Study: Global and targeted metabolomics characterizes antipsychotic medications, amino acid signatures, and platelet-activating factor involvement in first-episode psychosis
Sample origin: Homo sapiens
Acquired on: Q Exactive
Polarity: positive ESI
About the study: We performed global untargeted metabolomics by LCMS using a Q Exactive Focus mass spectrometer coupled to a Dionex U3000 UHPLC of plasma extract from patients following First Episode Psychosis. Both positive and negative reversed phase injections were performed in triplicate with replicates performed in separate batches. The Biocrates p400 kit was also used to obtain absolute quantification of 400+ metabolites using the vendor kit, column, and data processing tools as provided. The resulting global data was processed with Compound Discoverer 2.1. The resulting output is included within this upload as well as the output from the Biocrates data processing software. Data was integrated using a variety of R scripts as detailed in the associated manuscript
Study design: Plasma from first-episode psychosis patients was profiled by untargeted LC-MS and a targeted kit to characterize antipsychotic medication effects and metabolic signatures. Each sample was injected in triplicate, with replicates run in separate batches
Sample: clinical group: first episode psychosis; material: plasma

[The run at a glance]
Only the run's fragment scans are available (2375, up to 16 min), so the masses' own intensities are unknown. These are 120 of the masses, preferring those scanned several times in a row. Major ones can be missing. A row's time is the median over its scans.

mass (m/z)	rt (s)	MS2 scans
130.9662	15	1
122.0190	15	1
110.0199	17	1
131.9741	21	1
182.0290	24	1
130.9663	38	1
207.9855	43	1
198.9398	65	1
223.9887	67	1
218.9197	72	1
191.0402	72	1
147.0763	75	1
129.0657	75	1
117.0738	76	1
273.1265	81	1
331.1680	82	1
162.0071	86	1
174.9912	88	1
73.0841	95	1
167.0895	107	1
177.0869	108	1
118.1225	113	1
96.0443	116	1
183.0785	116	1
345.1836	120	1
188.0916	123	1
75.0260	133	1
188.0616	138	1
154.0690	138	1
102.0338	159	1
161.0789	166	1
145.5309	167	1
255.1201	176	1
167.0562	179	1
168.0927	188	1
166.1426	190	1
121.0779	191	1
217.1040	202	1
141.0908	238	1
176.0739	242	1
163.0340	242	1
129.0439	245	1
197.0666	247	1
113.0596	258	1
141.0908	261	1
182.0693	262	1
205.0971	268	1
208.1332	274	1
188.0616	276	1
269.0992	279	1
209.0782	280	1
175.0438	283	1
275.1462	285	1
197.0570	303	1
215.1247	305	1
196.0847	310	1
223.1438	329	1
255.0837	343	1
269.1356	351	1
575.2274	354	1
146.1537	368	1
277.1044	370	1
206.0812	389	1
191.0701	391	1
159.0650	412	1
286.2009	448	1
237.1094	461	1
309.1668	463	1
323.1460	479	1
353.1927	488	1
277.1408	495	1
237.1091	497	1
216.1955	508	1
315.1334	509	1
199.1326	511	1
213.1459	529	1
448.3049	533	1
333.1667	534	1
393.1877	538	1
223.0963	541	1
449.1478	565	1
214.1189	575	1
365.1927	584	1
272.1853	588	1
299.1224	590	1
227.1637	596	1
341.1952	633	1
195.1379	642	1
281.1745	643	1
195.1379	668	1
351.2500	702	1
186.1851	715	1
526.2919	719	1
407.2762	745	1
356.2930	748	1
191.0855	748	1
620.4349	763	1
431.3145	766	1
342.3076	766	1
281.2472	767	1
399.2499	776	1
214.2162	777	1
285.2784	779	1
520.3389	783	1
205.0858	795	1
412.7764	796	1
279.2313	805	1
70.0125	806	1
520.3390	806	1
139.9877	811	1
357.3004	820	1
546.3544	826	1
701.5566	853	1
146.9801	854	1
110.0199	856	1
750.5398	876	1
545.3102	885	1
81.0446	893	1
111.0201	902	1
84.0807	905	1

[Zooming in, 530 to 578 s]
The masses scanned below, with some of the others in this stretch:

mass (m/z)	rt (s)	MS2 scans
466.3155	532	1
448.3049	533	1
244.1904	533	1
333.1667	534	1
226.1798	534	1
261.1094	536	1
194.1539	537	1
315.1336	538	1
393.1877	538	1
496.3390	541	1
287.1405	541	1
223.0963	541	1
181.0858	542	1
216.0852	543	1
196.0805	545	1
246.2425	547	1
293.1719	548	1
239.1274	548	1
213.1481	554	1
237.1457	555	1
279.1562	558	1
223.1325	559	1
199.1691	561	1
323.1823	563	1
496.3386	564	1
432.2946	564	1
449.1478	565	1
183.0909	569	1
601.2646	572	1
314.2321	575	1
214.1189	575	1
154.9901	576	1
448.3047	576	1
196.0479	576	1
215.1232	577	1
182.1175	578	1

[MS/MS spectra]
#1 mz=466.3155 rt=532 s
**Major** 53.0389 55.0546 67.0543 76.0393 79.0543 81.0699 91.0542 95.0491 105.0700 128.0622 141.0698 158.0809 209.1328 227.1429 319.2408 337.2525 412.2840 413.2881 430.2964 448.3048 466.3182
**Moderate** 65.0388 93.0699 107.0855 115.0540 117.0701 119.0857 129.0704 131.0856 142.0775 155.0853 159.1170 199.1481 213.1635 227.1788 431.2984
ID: C26H43NO6, [M+H]+: glycocholic acid or an isomer (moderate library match). C(CC(=O)NCC(=O)O)C(C)C1CCC2C3C(O)CC4CC(O)CCC4(C)C3CC(O)C12C. Class: Steroids and steroid derivatives.
Assigned peaks:
- 466.3182 precursor
- 448.3048 C26H42NO5+
- 430.2964 C26H40NO4+
- 412.2840 C26H38NO3+
- 337.2525 C24H33O+
- 319.2408 C24H31+
- 227.1788 C17H23+
- 227.1429 C16H19O+
- 213.1635 C16H21+
- 209.1328 C16H17+
- 199.1481 C15H19+
- 159.1170 C12H15+
- 158.0809 C7H12NO3+
- 155.0853 C12H11+
- 131.0856 C10H11+
- 119.0857 C9H11+
- 107.0855 C8H11+
- 105.0700 C8H9+
- 93.0699 C7H9+
- 91.0542 C7H7+
- 81.0699 C6H9+
- 79.0543 C6H7+
- 76.0393 C2H6NO2+
- 67.0543 C5H7+
- 55.0546 C4H7+

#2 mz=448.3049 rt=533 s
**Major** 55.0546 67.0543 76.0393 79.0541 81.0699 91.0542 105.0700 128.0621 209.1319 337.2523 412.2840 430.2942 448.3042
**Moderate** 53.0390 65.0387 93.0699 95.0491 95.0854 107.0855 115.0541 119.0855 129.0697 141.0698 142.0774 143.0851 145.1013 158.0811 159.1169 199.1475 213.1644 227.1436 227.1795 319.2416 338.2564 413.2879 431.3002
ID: Appears at about the same time as scan 1, and the two masses fit one molecule, C26H43NO6, as [M+H]+ there and [M+H-H2O]+ here. The ion is then C26H42NO5+.
Assigned peaks:
- 448.3042 precursor
- 430.2942 C26H40NO4+
- 412.2840 C26H38NO3+
- 337.2523 C24H33O+
- 319.2416 C24H31+
- 227.1795 C17H23+
- 227.1436 C16H19O+
- 213.1644 C16H21+
- 209.1319 C16H17+
- 199.1475 C15H19+
- 159.1169 C12H15+
- 158.0811 C7H12NO3+
- 145.1013 C11H13+
- 143.0851 C11H11+
- 142.0774 C11H10+•
- 141.0698 C11H9+
- 129.0697 C10H9+
- 128.0621 C10H8+•
- 119.0855 C9H11+
- 115.0541 C9H7+
- 107.0855 C8H11+
- 105.0700 C8H9+
- 95.0854 C7H11+
- 95.0491 C6H7O+
- 93.0699 C7H9+
- 91.0542 C7H7+
- 81.0699 C6H9+
- 79.0541 C6H7+
- 76.0393 C2H6NO2+
- 67.0543 C5H7+
- 65.0387 C5H5+
- 55.0546 C4H7+
- 53.0390 C4H5+

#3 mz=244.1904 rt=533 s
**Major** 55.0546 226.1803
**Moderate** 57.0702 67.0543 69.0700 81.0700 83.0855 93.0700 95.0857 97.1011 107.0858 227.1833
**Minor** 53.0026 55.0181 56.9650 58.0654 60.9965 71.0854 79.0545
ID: Likely formula C13H25NO3 ([M+H]+, ion C13H26NO3+). (p = 0.98). Likely class: Fatty Acyls.
Assigned peaks:
- 226.1803 C13H24NO2+
- 107.0858 C8H11+
- 97.1011 C7H13+
- 95.0857 C7H11+
- 93.0700 C7H9+
- 83.0855 C6H11+
- 81.0700 C6H9+
- 69.0700 C5H9+
- 67.0543 C5H7+
- 57.0702 C4H9+
- 55.0546 C4H7+
- 55.0181 C3H3O+

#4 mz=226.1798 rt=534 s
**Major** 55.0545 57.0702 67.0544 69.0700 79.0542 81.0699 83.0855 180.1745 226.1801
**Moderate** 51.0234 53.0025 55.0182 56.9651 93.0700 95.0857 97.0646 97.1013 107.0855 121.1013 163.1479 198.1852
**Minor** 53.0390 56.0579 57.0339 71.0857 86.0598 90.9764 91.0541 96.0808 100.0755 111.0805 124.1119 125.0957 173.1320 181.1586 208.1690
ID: Elutes with scan 3, and together they fit one molecule, C13H25NO3, as [M+H]+ there and [M+H-H2O]+ here. The ion is then C13H24NO2+.
Assigned peaks:
- 226.1801 precursor
- 181.1586 C12H21O+
- 180.1745 C12H22N+
- 163.1479 C12H19+
- 125.0957 C8H13O+
- 124.1119 C8H14N+
- 121.1013 C9H13+
- 111.0805 C7H11O+
- 107.0855 C8H11+
- 100.0755 C5H10NO+
- 97.1013 C7H13+
- 97.0646 C6H9O+
- 96.0808 C6H10N+
- 95.0857 C7H11+
- 93.0700 C7H9+
- 83.0855 C6H11+
- 81.0699 C6H9+
- 79.0542 C6H7+
- 71.0857 C5H11+
- 69.0700 C5H9+
- 67.0544 C5H7+
- 57.0702 C4H9+
- 57.0339 C3H5O+
- 55.0545 C4H7+
- 55.0182 C3H3O+
- 53.0390 C4H5+
- 53.0025 C3HO+

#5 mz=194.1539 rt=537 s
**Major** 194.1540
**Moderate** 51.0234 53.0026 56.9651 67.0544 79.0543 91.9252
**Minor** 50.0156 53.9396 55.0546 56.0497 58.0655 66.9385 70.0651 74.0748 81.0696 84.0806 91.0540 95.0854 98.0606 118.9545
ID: Ion formula C12H20NO+; adduct and structure open. (p = 0.97).
Assigned peaks:
- 194.1540 precursor
- 98.0606 C5H8NO+
- 95.0854 C7H11+
- 91.0540 C7H7+
- 84.0806 C5H10N+
- 81.0696 C6H9+
- 79.0543 C6H7+
- 70.0651 C4H8N+
- 67.0544 C5H7+
- 58.0655 C3H8N+
- 56.0497 C3H6N+
- 55.0546 C4H7+
- 53.0026 C3HO+
- 51.0234 C4H3+
- 50.0156 C4H2+•

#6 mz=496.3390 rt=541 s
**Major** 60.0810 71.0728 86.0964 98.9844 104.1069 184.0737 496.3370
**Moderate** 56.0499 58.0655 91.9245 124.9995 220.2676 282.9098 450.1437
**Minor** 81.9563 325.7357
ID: Level 3: LPC 16:0 | C24H50NO7P | [M+H]+.
Assigned peaks:
- 496.3370 precursor
- 184.0737 C5H15NO4P+
- 124.9995 C2H6O4P+
- 104.1069 C5H14NO+
- 98.9844 H4O4P+
- 86.0964 C5H12N+
- 60.0810 C3H10N+
- 58.0655 C3H8N+
- 56.0499 C3H6N+

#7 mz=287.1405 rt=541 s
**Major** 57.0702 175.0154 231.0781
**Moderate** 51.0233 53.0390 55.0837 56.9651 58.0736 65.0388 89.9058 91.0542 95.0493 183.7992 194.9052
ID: Likely formula C14H23O4P ([M+H]+, ion C14H24O4P+). (p = 0.98).
Chance of each structure for C14H23O4P [M+H]+:
- (2,4-ditert-butylphenyl) dihydrogen phosphate, CC(C)(C)c1ccc(OP(=O)(O)O)c(C(C)(C)C)c1, p=0.33
- (3,5-ditert-butylphenyl) dihydrogen phosphate, CC(C)(C)c1cc(OP(=O)(O)O)cc(C(C)(C)C)c1, p=0.05
- something else, p=0.62
Assigned peaks:
- 231.0781 C10H16O4P+
- 175.0154 C6H8O4P+
- 95.0493 C6H7O+
- 91.0542 C7H7+
- 65.0388 C5H5+
- 57.0702 C4H9+
- 53.0390 C4H5+
- 51.0233 C4H3+

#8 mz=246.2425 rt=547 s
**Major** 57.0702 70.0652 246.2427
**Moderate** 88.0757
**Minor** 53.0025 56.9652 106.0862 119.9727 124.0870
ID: Ion formula C14H32NO2+; adduct and structure open. (p = 1.00).
Assigned peaks:
- 246.2427 precursor
- 57.0702 C4H9+

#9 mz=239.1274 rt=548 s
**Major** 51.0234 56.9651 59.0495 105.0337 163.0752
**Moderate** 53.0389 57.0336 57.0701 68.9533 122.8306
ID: Likely formula C13H18O4 ([M+H]+, ion C13H19O4+). (p = 0.70).
Assigned peaks:
- 163.0752 C10H11O2+
- 105.0337 C7H5O+
- 59.0495 C3H7O+
- 57.0701 C4H9+
- 57.0336 C3H5O+
- 53.0389 C4H5+
- 51.0234 C4H3+

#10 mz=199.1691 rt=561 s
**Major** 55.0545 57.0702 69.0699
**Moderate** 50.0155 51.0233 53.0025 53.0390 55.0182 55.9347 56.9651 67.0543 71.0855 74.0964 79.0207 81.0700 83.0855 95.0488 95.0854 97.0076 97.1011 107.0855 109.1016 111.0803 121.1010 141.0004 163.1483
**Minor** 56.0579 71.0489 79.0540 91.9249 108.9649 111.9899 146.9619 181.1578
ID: Ion formula C12H23O2+; adduct and structure open. (p = 1.00).
Assigned peaks:
- 181.1578 C12H21O+
- 163.1483 C12H19+
- 121.1010 C9H13+
- 111.0803 C7H11O+
- 109.1016 C8H13+
- 107.0855 C8H11+
- 97.1011 C7H13+
- 95.0854 C7H11+
- 95.0488 C6H7O+
- 83.0855 C6H11+
- 81.0700 C6H9+
- 79.0540 C6H7+
- 71.0855 C5H11+
- 69.0699 C5H9+
- 67.0543 C5H7+
- 57.0702 C4H9+
- 55.0545 C4H7+
- 55.0182 C3H3O+
- 53.0390 C4H5+
- 53.0025 C3HO+
- 51.0233 C4H3+

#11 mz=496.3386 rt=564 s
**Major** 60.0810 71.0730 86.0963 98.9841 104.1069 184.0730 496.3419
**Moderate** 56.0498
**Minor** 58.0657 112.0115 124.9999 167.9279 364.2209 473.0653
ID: Level 3: LPC 16:0 | C24H50NO7P | [M+H]+. Branching and the place of the chain on the backbone are not determined.
Assigned peaks:
- 496.3419 precursor
- 184.0730 C5H15NO4P+
- 124.9999 C2H6O4P+
- 104.1069 C5H14NO+
- 98.9841 H4O4P+
- 86.0963 C5H12N+
- 60.0810 C3H10N+
- 56.0498 C3H6N+

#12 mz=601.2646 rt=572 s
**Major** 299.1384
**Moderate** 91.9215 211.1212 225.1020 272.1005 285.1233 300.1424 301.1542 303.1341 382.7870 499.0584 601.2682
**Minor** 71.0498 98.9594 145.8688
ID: Likely formula C33H36N4O7 ([M+H]+, ion C33H37N4O7+). (p = 0.91). Likely class: Tetrapyrroles and derivatives.
Assigned peaks:
- 601.2682 precursor
- 303.1341 C16H19N2O4+
- 301.1542 C17H21N2O3+
- 299.1384 C17H19N2O3+
- 285.1233 C16H17N2O3+
- 225.1020 C14H13N2O+
- 71.0498 C4H7O+

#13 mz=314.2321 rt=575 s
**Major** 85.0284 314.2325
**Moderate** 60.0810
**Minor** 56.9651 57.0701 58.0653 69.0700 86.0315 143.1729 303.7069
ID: Ion formula C17H32NO4+; adduct and structure open. (p = 1.00). Likely class: Fatty Acyls.
Assigned peaks:
- 314.2325 precursor
- 85.0284 C4H5O2+
- 60.0810 C3H10N+

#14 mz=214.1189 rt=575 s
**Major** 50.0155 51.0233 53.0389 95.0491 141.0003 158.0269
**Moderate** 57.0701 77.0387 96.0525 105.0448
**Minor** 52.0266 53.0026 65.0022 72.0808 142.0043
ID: Best ion formula, uncertain: C12H17NNaO+. This ion alone may not settle the call. (p = 0.72).
Assigned peaks:
- 95.0491 C6H7O+
- 77.0387 C6H5+
- 57.0701 C4H9+
- 53.0389 C4H5+
- 51.0233 C4H3+
- 50.0155 C4H2+•

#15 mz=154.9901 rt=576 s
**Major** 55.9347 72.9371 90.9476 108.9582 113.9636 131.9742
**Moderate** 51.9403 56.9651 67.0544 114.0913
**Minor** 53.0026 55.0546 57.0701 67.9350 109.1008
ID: Likely inorganic or metal-containing ion. (p = 0.80)

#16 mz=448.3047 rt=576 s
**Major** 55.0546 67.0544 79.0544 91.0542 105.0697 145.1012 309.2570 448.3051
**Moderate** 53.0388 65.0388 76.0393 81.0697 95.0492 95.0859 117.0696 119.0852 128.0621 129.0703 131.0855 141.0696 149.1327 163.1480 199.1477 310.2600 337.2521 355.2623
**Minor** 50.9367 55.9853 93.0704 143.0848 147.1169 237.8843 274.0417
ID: Ion formula C26H42NO5+; adduct and structure open. (p = 0.99).
Assigned peaks:
- 448.3051 precursor
- 355.2623 C24H35O2+
- 337.2521 C24H33O+
- 309.2570 C23H33+
- 199.1477 C15H19+
- 163.1480 C12H19+
- 149.1327 C11H17+
- 147.1169 C11H15+
- 145.1012 C11H13+
- 143.0848 C11H11+
- 141.0696 C11H9+
- 131.0855 C10H11+
- 129.0703 C10H9+
- 128.0621 C10H8+•
- 119.0852 C9H11+
- 117.0696 C9H9+
- 105.0697 C8H9+
- 95.0859 C7H11+
- 95.0492 C6H7O+
- 93.0704 C7H9+
- 91.0542 C7H7+
- 81.0697 C6H9+
- 79.0544 C6H7+
- 76.0393 C2H6NO2+
- 67.0544 C5H7+
- 65.0388 C5H5+
- 55.0546 C4H7+
- 53.0388 C4H5+

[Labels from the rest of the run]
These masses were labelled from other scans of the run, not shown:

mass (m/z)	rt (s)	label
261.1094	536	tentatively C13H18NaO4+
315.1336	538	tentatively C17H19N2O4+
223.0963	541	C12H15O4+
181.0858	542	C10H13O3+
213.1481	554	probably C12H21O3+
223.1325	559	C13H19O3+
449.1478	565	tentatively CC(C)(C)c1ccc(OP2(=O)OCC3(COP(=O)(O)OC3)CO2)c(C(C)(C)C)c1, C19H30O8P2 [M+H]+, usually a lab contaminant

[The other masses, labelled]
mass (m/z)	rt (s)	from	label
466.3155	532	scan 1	tentatively glycocholic acid or an isomer, C26H43NO6 [M+H]+
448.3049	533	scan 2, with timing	probably [M+H-H2O]+ of the molecule that gives 466.3155 (tentatively glycocholic acid or an isomer)
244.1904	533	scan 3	probably C13H25NO3 [M+H]+
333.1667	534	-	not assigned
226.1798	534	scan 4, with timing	probably [M+H-H2O]+ of the molecule that gives 244.1904 (C13H25NO3)
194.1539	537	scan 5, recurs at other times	C12H20NO+ (perhaps background, or a peak's tail)
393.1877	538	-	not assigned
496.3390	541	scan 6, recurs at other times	LPC 16:0, C24H50NO7P [M+H]+ (perhaps background, or a peak's tail)
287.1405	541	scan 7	probably C14H23O4P [M+H]+
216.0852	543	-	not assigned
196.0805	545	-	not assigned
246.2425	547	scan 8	C14H32NO2+
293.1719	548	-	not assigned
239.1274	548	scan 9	probably C13H18O4 [M+H]+
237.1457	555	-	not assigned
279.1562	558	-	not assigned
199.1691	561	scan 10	C12H23O2+
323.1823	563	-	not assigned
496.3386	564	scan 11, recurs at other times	LPC 16:0, C24H50NO7P [M+H]+ (perhaps background, or a peak's tail)
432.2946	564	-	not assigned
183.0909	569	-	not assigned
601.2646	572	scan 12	probably C33H36N4O7 [M+H]+
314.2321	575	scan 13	C17H32NO4+
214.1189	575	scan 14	tentatively C12H17NNaO+
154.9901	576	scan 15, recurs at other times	probably an inorganic or metal-containing ion (perhaps background, or a peak's tail)
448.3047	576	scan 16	C26H42NO5+
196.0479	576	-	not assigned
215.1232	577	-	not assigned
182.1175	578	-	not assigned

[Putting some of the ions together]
- At 532 s, 2 masses probably come from one molecule, tentatively glycocholic acid or an isomer (C26H43NO6): 466.3155 [M+H]+ and 448.3049 [M+H-H2O]+.
- At 533 s, 2 masses probably come from one molecule, C13H25NO3: 244.1904 [M+H]+ and 226.1798 [M+H-H2O]+.